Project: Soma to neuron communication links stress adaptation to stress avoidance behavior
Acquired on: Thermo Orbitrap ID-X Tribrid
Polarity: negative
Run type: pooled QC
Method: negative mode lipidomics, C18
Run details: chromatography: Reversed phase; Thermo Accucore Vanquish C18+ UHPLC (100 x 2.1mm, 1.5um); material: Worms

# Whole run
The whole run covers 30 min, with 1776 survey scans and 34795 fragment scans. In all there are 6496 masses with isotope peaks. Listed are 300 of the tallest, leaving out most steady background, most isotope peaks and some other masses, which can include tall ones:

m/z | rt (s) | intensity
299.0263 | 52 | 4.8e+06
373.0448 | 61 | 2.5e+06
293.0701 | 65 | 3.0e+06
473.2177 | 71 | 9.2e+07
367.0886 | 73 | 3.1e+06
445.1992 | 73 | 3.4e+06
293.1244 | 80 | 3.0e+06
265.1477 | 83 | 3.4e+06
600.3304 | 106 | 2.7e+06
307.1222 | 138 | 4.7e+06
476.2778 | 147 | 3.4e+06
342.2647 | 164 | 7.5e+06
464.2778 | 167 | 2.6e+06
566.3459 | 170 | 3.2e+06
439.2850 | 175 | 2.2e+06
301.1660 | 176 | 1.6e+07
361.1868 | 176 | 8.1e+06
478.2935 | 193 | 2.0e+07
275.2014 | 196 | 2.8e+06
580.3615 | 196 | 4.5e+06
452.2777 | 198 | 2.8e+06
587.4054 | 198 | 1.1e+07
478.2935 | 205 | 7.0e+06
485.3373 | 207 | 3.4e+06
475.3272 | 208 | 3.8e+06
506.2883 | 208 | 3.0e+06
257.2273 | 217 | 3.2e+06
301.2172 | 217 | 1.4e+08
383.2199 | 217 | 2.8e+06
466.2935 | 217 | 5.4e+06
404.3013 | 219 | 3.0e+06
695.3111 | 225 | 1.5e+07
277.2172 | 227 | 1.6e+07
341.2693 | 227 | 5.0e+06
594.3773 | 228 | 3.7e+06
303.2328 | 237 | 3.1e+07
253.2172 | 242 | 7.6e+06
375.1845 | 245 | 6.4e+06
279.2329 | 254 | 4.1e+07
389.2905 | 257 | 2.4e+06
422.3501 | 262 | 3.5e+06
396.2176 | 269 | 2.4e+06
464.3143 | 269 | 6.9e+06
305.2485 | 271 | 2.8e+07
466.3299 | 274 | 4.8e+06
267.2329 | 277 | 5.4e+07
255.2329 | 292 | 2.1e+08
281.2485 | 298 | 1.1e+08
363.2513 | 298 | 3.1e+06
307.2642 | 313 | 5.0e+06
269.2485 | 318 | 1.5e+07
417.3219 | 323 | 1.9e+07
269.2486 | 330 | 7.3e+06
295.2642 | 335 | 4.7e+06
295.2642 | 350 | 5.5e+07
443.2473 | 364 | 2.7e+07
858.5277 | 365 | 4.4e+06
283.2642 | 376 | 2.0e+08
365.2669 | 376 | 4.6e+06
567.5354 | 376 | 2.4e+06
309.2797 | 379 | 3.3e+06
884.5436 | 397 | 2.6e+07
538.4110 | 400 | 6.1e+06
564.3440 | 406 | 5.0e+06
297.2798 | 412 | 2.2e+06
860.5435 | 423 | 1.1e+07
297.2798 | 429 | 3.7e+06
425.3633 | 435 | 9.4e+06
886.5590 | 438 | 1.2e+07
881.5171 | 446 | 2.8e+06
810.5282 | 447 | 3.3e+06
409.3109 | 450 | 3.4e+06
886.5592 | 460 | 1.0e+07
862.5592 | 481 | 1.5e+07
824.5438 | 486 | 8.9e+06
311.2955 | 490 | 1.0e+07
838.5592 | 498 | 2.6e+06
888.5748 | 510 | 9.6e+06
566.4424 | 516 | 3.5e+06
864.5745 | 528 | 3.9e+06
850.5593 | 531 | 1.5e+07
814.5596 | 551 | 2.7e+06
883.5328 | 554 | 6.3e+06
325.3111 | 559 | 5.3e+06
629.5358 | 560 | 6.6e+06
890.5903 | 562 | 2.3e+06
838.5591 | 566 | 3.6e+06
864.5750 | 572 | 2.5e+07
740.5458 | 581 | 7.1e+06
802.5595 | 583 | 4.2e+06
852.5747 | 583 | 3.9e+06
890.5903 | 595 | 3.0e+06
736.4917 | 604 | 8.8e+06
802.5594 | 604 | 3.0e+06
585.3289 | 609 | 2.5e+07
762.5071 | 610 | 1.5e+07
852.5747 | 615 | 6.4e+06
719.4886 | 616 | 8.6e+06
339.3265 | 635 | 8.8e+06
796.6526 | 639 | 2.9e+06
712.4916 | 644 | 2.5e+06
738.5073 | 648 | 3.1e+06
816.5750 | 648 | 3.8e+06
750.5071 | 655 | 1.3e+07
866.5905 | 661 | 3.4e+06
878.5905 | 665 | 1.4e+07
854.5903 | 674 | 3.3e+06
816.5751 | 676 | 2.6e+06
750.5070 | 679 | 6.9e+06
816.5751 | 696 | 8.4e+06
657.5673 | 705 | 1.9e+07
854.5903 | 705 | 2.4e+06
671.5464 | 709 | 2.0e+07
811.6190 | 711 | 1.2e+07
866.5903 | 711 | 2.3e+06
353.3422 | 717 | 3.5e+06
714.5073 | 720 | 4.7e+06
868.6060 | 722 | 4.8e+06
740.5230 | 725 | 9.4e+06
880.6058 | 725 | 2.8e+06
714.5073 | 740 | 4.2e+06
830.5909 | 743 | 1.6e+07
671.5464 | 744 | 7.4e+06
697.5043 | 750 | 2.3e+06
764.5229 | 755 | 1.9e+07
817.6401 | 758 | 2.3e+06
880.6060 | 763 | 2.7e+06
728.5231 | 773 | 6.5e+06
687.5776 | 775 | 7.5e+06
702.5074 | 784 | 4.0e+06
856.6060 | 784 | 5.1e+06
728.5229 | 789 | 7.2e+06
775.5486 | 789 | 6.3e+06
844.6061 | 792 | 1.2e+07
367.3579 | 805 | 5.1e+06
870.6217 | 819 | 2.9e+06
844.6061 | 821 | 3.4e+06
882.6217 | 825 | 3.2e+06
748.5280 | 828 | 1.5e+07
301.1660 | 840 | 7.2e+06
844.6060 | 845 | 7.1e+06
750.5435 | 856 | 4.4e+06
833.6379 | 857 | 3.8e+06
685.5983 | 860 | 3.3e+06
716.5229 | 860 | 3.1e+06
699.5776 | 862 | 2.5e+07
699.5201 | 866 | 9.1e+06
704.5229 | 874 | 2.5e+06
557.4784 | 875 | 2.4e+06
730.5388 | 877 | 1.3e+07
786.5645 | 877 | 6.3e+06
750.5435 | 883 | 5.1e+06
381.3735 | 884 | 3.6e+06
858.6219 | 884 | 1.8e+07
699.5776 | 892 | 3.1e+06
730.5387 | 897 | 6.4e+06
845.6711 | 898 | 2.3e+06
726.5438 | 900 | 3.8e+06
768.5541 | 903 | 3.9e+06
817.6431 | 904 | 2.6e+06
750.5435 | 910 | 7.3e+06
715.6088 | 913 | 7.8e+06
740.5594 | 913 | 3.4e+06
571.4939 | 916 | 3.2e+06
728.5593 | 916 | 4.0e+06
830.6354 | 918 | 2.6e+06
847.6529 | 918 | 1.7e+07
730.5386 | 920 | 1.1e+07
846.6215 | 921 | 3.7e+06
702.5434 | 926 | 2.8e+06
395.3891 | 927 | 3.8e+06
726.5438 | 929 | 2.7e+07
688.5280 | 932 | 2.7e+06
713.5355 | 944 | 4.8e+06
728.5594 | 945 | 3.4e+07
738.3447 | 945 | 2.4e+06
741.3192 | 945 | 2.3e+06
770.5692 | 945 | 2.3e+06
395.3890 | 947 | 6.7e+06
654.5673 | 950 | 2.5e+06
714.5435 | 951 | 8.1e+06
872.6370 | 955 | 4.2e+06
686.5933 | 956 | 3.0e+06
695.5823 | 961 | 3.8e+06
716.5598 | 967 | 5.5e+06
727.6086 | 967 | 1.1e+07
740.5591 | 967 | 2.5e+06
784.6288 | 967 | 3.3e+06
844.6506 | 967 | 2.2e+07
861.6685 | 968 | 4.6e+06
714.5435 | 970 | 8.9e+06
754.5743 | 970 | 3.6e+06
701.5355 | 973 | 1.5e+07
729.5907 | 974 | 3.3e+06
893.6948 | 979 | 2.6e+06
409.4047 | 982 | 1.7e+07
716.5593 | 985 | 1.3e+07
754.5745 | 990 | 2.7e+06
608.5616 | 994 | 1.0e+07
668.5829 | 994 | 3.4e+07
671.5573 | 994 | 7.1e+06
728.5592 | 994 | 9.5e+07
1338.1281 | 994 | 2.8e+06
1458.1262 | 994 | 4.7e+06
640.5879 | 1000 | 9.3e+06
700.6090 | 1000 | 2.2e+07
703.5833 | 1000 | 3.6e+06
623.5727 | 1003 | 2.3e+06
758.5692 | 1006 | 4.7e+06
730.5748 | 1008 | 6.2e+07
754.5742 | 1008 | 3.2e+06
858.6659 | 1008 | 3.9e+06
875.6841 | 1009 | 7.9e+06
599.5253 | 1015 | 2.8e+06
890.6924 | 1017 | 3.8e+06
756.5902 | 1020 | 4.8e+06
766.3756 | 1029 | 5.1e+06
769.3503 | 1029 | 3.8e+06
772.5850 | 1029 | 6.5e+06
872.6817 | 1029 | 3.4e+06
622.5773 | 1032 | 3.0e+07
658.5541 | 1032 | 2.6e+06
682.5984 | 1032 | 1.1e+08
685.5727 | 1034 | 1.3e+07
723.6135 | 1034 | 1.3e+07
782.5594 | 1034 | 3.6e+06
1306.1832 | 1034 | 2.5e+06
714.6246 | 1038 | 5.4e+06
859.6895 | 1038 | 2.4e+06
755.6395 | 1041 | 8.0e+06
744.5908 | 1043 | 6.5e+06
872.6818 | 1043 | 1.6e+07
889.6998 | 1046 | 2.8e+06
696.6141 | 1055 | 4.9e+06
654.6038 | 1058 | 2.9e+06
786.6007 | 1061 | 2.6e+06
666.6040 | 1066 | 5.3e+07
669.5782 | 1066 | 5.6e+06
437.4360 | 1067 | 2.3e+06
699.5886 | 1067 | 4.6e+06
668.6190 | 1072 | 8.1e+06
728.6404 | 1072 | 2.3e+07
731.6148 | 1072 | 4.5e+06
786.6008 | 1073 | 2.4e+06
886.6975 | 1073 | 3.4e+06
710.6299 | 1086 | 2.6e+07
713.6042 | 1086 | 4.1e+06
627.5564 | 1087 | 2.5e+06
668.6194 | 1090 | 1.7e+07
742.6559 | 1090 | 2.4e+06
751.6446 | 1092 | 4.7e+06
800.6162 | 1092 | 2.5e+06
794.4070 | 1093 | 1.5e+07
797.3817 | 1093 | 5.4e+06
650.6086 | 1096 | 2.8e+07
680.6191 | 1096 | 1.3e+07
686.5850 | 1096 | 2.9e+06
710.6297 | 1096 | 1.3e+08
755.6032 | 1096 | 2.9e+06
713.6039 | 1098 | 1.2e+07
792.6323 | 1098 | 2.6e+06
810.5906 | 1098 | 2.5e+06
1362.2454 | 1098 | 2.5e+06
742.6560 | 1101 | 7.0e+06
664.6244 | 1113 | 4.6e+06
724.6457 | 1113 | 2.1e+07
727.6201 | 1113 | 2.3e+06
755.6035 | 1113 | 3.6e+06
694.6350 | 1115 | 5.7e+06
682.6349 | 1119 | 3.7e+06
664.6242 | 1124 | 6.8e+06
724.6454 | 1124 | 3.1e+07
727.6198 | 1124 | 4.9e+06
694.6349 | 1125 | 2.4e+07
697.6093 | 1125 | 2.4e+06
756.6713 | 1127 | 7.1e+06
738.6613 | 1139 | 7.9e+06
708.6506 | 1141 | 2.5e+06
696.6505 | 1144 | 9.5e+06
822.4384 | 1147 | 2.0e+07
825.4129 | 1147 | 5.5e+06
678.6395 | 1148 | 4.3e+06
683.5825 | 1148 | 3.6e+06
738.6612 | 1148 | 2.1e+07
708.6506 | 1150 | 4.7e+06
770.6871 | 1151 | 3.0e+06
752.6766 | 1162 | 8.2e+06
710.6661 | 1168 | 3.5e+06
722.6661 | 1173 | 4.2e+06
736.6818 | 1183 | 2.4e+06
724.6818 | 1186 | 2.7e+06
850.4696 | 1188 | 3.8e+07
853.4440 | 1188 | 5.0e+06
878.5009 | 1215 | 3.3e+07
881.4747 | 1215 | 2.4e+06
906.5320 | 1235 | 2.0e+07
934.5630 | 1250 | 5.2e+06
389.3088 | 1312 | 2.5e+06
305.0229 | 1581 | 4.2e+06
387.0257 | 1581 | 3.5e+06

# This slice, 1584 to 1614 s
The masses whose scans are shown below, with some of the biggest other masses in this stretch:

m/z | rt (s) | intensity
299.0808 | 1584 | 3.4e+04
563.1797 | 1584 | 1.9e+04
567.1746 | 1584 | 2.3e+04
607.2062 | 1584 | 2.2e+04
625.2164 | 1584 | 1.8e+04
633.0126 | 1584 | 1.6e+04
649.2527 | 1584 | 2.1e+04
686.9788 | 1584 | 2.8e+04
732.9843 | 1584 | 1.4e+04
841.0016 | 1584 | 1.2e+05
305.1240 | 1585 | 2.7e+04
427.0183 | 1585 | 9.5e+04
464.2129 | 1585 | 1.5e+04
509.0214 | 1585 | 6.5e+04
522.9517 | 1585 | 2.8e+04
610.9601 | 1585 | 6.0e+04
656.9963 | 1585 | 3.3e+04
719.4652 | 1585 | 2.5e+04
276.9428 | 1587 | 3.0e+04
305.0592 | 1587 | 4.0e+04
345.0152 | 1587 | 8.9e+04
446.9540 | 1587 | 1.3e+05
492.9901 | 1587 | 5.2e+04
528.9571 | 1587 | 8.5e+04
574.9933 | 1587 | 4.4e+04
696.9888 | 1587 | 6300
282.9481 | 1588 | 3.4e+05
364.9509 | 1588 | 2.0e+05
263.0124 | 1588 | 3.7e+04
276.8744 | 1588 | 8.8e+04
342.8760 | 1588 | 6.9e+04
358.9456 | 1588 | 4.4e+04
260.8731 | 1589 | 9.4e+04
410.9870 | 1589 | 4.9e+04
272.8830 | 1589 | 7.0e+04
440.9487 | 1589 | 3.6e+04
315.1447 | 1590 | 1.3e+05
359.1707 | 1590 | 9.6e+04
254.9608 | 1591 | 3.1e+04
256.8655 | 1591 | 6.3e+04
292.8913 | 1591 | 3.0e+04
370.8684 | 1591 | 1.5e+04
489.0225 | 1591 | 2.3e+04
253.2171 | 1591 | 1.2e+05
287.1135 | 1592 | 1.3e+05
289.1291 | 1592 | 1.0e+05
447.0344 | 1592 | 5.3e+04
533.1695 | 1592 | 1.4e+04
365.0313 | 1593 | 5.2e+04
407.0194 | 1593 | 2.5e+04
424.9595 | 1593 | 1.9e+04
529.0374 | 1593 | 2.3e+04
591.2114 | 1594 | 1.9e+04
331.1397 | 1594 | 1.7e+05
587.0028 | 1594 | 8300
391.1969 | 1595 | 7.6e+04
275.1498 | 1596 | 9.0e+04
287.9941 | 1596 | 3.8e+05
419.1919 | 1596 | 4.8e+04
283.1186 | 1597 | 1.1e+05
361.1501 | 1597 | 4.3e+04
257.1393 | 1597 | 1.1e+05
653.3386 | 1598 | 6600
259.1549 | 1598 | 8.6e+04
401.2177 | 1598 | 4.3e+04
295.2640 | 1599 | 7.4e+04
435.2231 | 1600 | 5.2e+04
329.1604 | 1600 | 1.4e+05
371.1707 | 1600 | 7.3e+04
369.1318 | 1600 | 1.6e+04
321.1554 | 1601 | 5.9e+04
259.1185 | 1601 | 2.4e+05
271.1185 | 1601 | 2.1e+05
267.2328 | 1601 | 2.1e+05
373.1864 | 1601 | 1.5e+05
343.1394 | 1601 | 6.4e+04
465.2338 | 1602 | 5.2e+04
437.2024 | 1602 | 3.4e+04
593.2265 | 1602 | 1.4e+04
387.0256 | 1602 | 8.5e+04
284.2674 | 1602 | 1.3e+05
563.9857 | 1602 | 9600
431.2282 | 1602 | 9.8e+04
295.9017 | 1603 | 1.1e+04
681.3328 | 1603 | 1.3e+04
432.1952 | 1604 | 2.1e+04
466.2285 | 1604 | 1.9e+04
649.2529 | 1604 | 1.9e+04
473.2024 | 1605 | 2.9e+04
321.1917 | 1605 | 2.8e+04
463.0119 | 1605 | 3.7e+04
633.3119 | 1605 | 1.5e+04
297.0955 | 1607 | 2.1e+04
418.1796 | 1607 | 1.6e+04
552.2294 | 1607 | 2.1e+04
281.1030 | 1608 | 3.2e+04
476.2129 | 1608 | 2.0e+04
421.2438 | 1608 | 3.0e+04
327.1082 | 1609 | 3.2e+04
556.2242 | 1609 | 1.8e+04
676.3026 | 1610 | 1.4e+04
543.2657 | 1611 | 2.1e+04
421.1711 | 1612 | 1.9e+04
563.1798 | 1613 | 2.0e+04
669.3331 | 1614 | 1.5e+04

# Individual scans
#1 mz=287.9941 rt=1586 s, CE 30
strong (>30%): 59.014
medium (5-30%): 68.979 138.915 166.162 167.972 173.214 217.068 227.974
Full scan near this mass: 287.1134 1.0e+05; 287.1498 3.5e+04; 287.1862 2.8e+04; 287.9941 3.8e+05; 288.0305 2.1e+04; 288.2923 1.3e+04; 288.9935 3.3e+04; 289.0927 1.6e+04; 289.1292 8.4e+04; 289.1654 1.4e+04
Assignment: Best ion formula, uncertain: C11H5F3NO3S-. May be an in-source fragment.
Peaks: 59.014 C2H3O2-

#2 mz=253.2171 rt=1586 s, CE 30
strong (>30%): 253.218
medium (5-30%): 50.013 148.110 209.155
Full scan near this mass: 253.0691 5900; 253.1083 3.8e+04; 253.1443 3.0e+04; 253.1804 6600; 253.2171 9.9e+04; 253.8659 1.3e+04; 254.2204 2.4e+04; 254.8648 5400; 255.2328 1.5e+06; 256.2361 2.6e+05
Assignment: C16H29O2-; most likely C16H30O2 as [M-H]-. No structure assigned.

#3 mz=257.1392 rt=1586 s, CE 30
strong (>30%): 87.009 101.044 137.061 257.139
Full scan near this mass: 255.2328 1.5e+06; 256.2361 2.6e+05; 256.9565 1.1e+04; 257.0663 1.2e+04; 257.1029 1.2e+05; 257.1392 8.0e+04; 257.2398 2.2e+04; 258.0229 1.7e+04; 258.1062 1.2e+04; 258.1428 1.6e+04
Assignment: Best ion formula, uncertain: C13H21O5-. The spectrum may be mixed.
Peaks: 257.139 C13H21O5- precursor; 137.061 C8H9O2- (loss of C5H12O3); 87.009 C3H3O3- (loss of C10H18O2)

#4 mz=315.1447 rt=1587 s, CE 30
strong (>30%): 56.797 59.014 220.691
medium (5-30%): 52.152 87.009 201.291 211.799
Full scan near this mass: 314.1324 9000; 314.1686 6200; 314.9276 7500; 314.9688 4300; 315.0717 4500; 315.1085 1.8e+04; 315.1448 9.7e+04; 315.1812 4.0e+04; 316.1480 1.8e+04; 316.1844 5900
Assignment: Best ion formula, uncertain: C15H23O7-. Much of the strong signal is not assigned to this ion.

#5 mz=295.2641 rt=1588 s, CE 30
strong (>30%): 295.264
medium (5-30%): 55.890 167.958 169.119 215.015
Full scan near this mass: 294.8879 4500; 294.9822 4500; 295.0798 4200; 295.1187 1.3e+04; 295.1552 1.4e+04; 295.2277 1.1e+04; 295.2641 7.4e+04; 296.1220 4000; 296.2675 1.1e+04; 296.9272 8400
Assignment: Best ion formula, uncertain: C19H35O2-. This scan alone may not settle the call.

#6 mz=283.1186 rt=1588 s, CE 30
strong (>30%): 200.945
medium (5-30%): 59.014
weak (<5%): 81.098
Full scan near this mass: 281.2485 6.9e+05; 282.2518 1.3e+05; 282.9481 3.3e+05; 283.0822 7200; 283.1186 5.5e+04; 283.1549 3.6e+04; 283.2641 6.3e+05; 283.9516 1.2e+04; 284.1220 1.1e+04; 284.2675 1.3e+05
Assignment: Best ion formula, uncertain: C14H19O6-. This ion alone may not settle the call. The spectrum may be mixed.

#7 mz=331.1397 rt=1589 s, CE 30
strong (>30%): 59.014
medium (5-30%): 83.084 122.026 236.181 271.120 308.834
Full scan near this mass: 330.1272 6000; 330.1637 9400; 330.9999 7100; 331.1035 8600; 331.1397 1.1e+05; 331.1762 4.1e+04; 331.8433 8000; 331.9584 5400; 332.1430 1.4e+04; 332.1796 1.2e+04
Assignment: Best ion formula, uncertain: C15H23O8-.
Peaks: 59.014 C2H3O2-

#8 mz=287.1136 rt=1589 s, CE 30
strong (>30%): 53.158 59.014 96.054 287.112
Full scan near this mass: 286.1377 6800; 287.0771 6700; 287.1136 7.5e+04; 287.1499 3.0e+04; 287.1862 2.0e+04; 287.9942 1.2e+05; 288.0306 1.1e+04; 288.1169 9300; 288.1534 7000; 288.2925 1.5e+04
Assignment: Composition C13H19O7-; not identified further. This scan alone may not settle the call.
Peaks: 287.112 C13H19O7- precursor; 59.014 C2H3O2-

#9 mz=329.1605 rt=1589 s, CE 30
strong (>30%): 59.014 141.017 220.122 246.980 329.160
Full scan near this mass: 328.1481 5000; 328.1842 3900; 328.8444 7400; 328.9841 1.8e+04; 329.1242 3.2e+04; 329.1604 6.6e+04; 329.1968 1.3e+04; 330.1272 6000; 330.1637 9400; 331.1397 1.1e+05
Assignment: Composition C16H25O7-; not identified further. This scan alone may not settle the call. The spectrum may be mixed.

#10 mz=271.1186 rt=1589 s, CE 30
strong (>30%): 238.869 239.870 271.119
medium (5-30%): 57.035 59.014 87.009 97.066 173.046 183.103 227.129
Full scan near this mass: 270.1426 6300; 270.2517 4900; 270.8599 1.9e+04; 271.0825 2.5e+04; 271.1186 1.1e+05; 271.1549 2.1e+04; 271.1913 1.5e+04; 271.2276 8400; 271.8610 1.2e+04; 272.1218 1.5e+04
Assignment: Composition C13H19O6-; not identified further. This scan alone may not settle the call. The spectrum may be mixed.

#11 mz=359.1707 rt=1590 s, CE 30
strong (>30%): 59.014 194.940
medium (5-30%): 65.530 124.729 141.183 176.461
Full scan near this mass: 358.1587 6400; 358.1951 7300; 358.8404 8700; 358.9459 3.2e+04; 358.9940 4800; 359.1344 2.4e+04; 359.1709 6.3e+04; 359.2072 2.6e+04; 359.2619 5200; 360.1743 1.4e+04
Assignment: Best ion formula, uncertain: C17H27O8-. Much of the strong signal is not assigned to this ion. The spectrum may be mixed.

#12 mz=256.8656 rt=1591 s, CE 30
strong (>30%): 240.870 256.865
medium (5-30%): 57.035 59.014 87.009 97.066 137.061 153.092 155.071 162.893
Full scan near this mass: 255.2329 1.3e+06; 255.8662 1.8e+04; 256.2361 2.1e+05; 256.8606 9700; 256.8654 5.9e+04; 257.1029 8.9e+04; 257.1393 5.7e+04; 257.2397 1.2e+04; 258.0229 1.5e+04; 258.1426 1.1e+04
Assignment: No formula scored well. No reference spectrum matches. The spectrum may be mixed.

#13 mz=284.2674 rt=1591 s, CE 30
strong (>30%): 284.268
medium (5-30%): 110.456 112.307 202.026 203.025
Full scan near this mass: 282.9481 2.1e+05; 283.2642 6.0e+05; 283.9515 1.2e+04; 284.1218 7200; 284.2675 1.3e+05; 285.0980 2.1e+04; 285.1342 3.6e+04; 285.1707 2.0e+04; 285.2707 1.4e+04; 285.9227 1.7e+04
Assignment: Best ion formula, uncertain: C18H35O2-. The selected precursor is its M+1 isotope peak.

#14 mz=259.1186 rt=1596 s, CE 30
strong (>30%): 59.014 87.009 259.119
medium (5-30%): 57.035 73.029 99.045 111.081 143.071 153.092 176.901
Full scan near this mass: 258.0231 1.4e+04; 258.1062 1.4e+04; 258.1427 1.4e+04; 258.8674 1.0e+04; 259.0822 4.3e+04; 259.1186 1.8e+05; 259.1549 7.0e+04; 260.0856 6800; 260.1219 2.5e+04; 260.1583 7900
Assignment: Composition C12H19O6-; not identified further.
Peaks: 259.119 C12H19O6- precursor; 153.092 C9H13O2- (loss of C3H6O4); 143.071 C7H11O3- (loss of C5H8O3); 111.081 C7H11O- (loss of C5H8O5); 99.045 C5H7O2- (loss of C7H12O4); 87.009 C3H3O3- (loss of C9H16O3); 73.029 C3H5O2- (loss of C9H14O4); 59.014 C2H3O2-; 57.035 C3H5O-

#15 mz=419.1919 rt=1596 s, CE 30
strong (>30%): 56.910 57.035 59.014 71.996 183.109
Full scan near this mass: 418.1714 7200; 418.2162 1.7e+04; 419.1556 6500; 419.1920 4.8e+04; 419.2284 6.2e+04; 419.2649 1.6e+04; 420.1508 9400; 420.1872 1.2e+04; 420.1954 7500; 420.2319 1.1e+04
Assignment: Best ion formula, uncertain: C19H31O10-. The spectrum may be mixed.
Peaks: 59.014 C2H3O2-; 57.035 C3H5O-

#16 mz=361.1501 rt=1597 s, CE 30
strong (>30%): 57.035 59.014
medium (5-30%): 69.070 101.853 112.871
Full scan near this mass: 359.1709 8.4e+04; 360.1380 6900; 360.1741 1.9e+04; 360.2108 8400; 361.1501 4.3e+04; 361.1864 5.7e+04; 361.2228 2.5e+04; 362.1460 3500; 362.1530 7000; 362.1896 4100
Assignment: Composition C16H25O9-; not identified further.
Peaks: 69.070 C5H9-; 59.014 C2H3O2-; 57.035 C3H5O-

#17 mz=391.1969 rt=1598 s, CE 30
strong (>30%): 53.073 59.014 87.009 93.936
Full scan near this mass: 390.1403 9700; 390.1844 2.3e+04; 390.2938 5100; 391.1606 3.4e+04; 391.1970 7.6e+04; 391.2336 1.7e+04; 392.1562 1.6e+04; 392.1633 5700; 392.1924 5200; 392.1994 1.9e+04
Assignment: Composition C18H31O9-; not identified further.
Peaks: 87.009 C3H3O3-; 59.014 C2H3O2-

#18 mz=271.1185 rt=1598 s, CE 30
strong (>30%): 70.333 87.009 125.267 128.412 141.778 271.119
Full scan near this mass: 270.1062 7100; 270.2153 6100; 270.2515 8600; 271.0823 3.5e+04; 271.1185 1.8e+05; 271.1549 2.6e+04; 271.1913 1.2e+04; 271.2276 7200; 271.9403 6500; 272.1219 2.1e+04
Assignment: Composition C13H19O6-; not identified further. This scan alone may not settle the call.

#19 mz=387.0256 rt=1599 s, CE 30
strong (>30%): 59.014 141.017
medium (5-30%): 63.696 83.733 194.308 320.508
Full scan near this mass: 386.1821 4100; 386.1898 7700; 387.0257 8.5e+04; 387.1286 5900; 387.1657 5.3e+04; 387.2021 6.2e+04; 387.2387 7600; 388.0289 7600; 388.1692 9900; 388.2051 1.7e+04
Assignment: Probably not a sample metabolite as such: salt cluster ion, C10H15O10Na4-. The spectrum may be mixed.

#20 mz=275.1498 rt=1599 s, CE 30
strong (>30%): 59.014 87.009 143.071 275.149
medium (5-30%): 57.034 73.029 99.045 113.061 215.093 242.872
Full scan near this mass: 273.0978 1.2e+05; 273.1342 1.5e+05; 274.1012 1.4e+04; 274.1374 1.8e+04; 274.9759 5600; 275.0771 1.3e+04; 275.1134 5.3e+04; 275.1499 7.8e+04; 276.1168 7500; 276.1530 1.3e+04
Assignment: Composition C13H23O6-; not identified further.
Peaks: 275.149 C13H23O6- precursor; 215.093 C10H15O5- (loss of C3H8O); 143.071 C7H11O3- (loss of C6H12O3); 113.061 C6H9O2- (loss of C7H14O4); 99.045 C5H7O2- (loss of C8H16O4); 87.009 C3H3O3- (loss of C10H20O3); 73.029 C3H5O2-; 59.014 C2H3O2-; 57.034 C3H5O-

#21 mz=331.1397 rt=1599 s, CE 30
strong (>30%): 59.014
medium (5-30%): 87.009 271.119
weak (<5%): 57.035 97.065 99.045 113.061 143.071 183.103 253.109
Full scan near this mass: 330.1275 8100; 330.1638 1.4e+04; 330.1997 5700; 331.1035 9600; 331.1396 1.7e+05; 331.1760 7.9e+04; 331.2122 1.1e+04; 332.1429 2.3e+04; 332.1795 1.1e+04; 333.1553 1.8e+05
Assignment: Composition C15H23O8-; not identified further.
Peaks: 271.119 C13H19O6- (loss of C2H4O2); 143.071 C7H11O3- (loss of C8H12O5); 113.061 C6H9O2-; 99.045 C5H7O2-; 97.065 C6H9O-; 87.009 C3H3O3-; 59.014 C2H3O2-

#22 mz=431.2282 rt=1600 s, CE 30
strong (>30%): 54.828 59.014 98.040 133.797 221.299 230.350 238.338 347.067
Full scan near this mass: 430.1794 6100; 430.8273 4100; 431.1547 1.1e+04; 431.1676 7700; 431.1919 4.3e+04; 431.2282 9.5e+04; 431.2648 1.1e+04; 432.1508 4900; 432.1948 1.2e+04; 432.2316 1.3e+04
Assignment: Best ion formula, uncertain: C21H35O9-. This scan alone may not settle the call. Much of the strong signal is not assigned to this ion.

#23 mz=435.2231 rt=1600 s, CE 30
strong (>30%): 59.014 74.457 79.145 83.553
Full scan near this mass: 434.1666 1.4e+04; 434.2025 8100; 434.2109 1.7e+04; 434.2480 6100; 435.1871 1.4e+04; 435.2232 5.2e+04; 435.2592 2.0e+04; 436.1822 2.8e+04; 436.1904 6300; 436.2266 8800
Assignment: Composition C20H35O10-; not identified further. This ion alone may not settle the call. Much of the strong signal is not assigned to this ion.

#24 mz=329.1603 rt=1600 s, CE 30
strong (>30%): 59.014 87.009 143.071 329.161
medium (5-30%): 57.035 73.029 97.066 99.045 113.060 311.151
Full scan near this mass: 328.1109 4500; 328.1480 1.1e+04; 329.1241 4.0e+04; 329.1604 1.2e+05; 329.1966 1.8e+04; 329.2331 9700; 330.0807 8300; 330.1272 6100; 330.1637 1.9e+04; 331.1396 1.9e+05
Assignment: Composition C16H25O7-; not identified further.
Peaks: 329.161 C16H25O7- precursor; 143.071 C7H11O3- (loss of C9H14O4); 113.060 C6H9O2-; 99.045 C5H7O2-; 97.066 C6H9O-; 87.009 C3H3O3-; 73.029 C3H5O2-; 59.014 C2H3O2-; 57.035 C3H5O-

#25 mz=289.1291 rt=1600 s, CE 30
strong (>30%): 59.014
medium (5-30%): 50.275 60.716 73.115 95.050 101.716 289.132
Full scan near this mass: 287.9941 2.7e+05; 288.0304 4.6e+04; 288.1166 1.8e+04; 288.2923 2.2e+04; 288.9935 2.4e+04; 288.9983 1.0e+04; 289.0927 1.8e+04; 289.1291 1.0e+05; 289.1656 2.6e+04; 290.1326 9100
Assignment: Composition C13H21O7-; not identified further.
Peaks: 289.132 C13H21O7- precursor; 95.050 C6H7O- (loss of C7H14O6); 59.014 C2H3O2-

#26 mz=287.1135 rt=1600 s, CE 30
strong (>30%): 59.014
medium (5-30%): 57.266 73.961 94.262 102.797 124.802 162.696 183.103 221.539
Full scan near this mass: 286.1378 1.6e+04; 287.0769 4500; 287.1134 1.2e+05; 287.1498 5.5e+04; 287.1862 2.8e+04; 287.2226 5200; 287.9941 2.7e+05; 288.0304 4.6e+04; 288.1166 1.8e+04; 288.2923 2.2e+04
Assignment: Best ion formula, uncertain: C13H19O7-.
Peaks: 183.103 C10H15O3- (loss of C3H4O4); 59.014 C2H3O2-

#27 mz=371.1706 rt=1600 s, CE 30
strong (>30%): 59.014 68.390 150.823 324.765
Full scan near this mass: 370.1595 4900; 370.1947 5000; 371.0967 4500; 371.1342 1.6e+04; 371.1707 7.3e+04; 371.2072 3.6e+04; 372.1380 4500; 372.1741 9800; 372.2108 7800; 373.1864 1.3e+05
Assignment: Best ion formula, uncertain: C18H27O8-. Much of the strong signal is not assigned to this ion.

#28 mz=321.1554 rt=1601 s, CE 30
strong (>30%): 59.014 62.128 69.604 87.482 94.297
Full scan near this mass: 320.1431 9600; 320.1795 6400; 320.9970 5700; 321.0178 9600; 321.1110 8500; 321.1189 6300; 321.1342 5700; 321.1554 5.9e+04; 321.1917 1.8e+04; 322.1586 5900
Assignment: Composition C14H25O8-; not identified further. This scan alone may not settle the call. Much of the strong signal is not assigned to this ion. The spectrum may be mixed.

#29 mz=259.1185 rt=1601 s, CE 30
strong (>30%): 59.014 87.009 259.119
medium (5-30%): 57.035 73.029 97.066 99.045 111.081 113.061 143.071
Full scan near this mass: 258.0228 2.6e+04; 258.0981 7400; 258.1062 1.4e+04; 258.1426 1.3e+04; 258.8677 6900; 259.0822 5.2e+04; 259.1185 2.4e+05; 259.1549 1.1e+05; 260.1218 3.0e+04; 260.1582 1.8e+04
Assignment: Composition C12H19O6-; not identified further.
Peaks: 259.119 C12H19O6- precursor; 143.071 C7H11O3- (loss of C5H8O3); 113.061 C6H9O2- (loss of C6H10O4); 111.081 C7H11O- (loss of C5H8O5); 99.045 C5H7O2- (loss of C7H12O4); 97.066 C6H9O- (loss of C6H10O5); 87.009 C3H3O3- (loss of C9H16O3); 73.029 C3H5O2- (loss of C9H14O4); 59.014 C2H3O2-; 57.035 C3H5O-

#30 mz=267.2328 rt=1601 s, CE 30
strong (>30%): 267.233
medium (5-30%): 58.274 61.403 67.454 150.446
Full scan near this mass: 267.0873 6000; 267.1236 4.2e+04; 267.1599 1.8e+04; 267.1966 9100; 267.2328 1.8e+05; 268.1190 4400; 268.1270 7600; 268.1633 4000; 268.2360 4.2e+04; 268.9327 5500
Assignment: Composition C17H31O2-; not identified further. This scan alone may not settle the call.

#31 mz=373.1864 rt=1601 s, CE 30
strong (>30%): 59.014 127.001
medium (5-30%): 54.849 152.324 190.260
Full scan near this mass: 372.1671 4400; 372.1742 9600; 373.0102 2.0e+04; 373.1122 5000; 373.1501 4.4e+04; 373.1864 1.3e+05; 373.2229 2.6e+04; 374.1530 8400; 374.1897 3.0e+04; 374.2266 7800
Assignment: Best ion formula, uncertain: C18H29O8-. Much of the strong signal is not assigned to this ion.

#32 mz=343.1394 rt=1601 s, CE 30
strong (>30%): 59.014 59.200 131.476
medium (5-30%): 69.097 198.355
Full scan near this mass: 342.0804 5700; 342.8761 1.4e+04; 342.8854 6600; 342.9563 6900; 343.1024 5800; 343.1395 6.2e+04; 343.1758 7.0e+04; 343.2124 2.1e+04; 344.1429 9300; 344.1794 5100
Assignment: Best ion formula, uncertain: C16H23O8-. This scan alone may not settle the call. Much of the strong signal is not assigned to this ion. The spectrum may be mixed.

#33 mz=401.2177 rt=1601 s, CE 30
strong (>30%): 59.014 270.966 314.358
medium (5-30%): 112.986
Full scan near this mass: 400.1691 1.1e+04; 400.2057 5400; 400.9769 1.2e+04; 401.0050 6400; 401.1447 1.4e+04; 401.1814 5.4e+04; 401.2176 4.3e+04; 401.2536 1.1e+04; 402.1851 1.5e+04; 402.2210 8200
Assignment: Composition C20H33O8-; not identified further.
Peaks: 59.014 C2H3O2-

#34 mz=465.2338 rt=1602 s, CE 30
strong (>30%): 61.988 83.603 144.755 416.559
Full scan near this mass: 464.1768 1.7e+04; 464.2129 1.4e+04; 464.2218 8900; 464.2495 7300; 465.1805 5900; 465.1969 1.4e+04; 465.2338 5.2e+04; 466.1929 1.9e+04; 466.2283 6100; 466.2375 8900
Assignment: Best ion formula, uncertain: C21H37O11-. This ion alone may not settle the call. Much of the strong signal is not assigned to this ion.

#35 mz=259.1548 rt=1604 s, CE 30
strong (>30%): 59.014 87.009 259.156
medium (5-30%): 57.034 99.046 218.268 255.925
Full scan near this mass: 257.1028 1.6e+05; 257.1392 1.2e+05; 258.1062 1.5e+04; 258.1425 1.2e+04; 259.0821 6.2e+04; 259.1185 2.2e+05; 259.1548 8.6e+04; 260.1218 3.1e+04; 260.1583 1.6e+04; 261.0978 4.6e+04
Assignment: Composition C13H23O5-; not identified further.
Peaks: 259.156 C13H23O5- precursor; 99.046 C5H7O2- (loss of C8H16O3); 87.009 C3H3O3- (loss of C10H20O2); 59.014 C2H3O2-; 57.034 C3H5O-

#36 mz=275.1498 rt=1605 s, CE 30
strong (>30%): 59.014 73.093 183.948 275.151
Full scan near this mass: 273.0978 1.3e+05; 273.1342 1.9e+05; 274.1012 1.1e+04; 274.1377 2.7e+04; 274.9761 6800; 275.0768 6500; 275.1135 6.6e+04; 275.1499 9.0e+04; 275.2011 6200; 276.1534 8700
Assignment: Composition C13H23O6-; not identified further.
Peaks: 275.151 C13H23O6- precursor; 59.014 C2H3O2-

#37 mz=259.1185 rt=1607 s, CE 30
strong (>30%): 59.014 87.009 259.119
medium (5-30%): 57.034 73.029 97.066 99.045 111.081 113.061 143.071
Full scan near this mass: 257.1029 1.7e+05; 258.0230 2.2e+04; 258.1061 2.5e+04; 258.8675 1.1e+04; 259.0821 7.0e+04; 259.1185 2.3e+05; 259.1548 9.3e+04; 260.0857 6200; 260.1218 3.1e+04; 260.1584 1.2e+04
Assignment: Composition C12H19O6-; not identified further.
Peaks: 259.119 C12H19O6- precursor; 143.071 C7H11O3- (loss of C5H8O3); 113.061 C6H9O2- (loss of C6H10O4); 111.081 C7H11O- (loss of C5H8O5); 99.045 C5H7O2- (loss of C7H12O4); 97.066 C6H9O- (loss of C6H10O5); 87.009 C3H3O3- (loss of C9H16O3); 73.029 C3H5O2- (loss of C9H14O4); 59.014 C2H3O2-; 57.034 C3H5O-

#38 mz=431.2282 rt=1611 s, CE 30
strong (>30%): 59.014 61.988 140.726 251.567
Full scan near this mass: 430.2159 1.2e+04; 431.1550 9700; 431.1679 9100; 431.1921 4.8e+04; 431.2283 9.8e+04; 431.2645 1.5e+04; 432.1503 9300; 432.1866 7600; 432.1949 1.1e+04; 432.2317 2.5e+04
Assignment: Composition C21H35O9-; not identified further. This scan alone may not settle the call. Much of the strong signal is not assigned to this ion.

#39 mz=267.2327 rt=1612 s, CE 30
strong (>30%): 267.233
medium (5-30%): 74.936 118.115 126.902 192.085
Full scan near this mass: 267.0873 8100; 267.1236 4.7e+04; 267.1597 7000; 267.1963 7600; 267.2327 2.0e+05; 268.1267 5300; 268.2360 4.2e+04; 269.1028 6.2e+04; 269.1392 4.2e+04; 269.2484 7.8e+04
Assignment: Composition C17H31O2-; not identified further. This scan alone may not settle the call.

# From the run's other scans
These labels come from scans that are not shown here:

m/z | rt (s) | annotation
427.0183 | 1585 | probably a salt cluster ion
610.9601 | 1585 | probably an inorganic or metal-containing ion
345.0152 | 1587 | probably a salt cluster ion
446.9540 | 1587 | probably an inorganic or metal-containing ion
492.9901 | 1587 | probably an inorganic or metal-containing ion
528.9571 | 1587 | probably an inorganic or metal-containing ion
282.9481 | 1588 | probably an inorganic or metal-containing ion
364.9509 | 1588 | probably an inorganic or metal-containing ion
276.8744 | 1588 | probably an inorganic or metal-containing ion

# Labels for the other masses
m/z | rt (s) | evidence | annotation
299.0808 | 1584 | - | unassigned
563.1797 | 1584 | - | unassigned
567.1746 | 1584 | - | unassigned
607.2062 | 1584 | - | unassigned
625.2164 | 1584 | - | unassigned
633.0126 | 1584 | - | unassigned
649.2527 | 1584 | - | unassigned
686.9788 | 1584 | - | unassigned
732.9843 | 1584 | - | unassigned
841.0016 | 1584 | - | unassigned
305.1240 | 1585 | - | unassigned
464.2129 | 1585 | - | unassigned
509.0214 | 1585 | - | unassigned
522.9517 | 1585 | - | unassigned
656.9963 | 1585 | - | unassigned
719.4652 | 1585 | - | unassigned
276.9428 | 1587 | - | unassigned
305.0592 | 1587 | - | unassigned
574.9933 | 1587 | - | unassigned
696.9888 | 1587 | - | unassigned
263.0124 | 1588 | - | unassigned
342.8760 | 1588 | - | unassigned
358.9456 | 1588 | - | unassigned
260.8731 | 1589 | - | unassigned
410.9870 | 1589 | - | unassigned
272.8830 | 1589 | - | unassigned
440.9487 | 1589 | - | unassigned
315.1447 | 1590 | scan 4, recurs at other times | tentatively C15H23O7- (the spectrum may be mixed) (perhaps background, or a peak's tail)
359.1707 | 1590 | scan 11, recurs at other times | tentatively C17H27O8- (the spectrum may be mixed) (perhaps background, or a peak's tail)
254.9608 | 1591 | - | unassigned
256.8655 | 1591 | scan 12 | unassigned
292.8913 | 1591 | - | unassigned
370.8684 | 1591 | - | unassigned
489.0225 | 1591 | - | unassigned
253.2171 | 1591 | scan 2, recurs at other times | probably C16H30O2 [M-H]- (perhaps background, or a peak's tail)
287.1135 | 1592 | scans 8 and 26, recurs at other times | probably C13H19O7- (perhaps background, or a peak's tail)
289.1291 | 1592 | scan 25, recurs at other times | C13H21O7- (perhaps background, or a peak's tail)
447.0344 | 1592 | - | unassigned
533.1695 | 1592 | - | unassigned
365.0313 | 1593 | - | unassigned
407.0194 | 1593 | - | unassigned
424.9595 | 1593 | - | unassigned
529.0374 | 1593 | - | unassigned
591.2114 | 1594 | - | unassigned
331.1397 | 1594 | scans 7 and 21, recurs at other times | tentatively C15H23O8- (perhaps background, or a peak's tail)
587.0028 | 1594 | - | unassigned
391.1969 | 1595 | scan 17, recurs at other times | C18H31O9- (perhaps background, or a peak's tail)
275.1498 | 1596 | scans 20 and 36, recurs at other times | C13H23O6- (perhaps background, or a peak's tail)
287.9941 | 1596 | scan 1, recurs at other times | tentatively C11H5F3NO3S- (perhaps background, or a peak's tail)
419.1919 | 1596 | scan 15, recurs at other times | tentatively C19H31O10- (the spectrum may be mixed) (perhaps background, or a peak's tail)
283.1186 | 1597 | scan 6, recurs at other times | tentatively C14H19O6- (the spectrum may be mixed) (perhaps background, or a peak's tail)
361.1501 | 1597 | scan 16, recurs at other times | C16H25O9- (perhaps background, or a peak's tail)
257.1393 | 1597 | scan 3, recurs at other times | tentatively C13H21O5- (the spectrum may be mixed) (perhaps background, or a peak's tail)
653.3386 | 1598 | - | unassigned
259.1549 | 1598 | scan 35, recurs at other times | C13H23O5- (perhaps background, or a peak's tail)
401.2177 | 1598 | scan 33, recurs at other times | C20H33O8- (perhaps background, or a peak's tail)
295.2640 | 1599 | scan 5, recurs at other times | tentatively C19H35O2- (perhaps background, or a peak's tail)
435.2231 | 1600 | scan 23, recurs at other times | probably C20H35O10- (the spectrum may be mixed) (perhaps background, or a peak's tail)
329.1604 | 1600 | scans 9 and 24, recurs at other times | probably C16H25O7- (the spectrum may be mixed) (perhaps background, or a peak's tail)
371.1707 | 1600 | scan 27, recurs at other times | tentatively C18H27O8- (the spectrum may be mixed) (perhaps background, or a peak's tail)
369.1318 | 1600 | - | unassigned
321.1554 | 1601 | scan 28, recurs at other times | probably C14H25O8- (the spectrum may be mixed) (perhaps background, or a peak's tail)
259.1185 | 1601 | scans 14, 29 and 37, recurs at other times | C12H19O6- (perhaps background, or a peak's tail)
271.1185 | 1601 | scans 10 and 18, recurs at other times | probably C13H19O6- (the spectrum may be mixed) (perhaps background, or a peak's tail)
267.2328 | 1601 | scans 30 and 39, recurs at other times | probably C17H31O2- (perhaps background, or a peak's tail)
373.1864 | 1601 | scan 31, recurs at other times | tentatively C18H29O8- (the spectrum may be mixed) (perhaps background, or a peak's tail)
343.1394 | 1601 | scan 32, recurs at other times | tentatively C16H23O8- (the spectrum may be mixed) (perhaps background, or a peak's tail)
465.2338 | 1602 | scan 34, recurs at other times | tentatively C21H37O11- (the spectrum may be mixed) (perhaps background, or a peak's tail)
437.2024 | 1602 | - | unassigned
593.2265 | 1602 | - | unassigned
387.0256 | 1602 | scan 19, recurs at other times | probably a salt cluster ion (perhaps background, or a peak's tail)
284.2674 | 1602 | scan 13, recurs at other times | perhaps an isotope peak of C18H35O2- (perhaps background, or a peak's tail)
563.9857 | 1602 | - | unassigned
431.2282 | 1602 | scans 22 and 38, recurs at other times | tentatively C21H35O9- (the spectrum may be mixed) (perhaps background, or a peak's tail)
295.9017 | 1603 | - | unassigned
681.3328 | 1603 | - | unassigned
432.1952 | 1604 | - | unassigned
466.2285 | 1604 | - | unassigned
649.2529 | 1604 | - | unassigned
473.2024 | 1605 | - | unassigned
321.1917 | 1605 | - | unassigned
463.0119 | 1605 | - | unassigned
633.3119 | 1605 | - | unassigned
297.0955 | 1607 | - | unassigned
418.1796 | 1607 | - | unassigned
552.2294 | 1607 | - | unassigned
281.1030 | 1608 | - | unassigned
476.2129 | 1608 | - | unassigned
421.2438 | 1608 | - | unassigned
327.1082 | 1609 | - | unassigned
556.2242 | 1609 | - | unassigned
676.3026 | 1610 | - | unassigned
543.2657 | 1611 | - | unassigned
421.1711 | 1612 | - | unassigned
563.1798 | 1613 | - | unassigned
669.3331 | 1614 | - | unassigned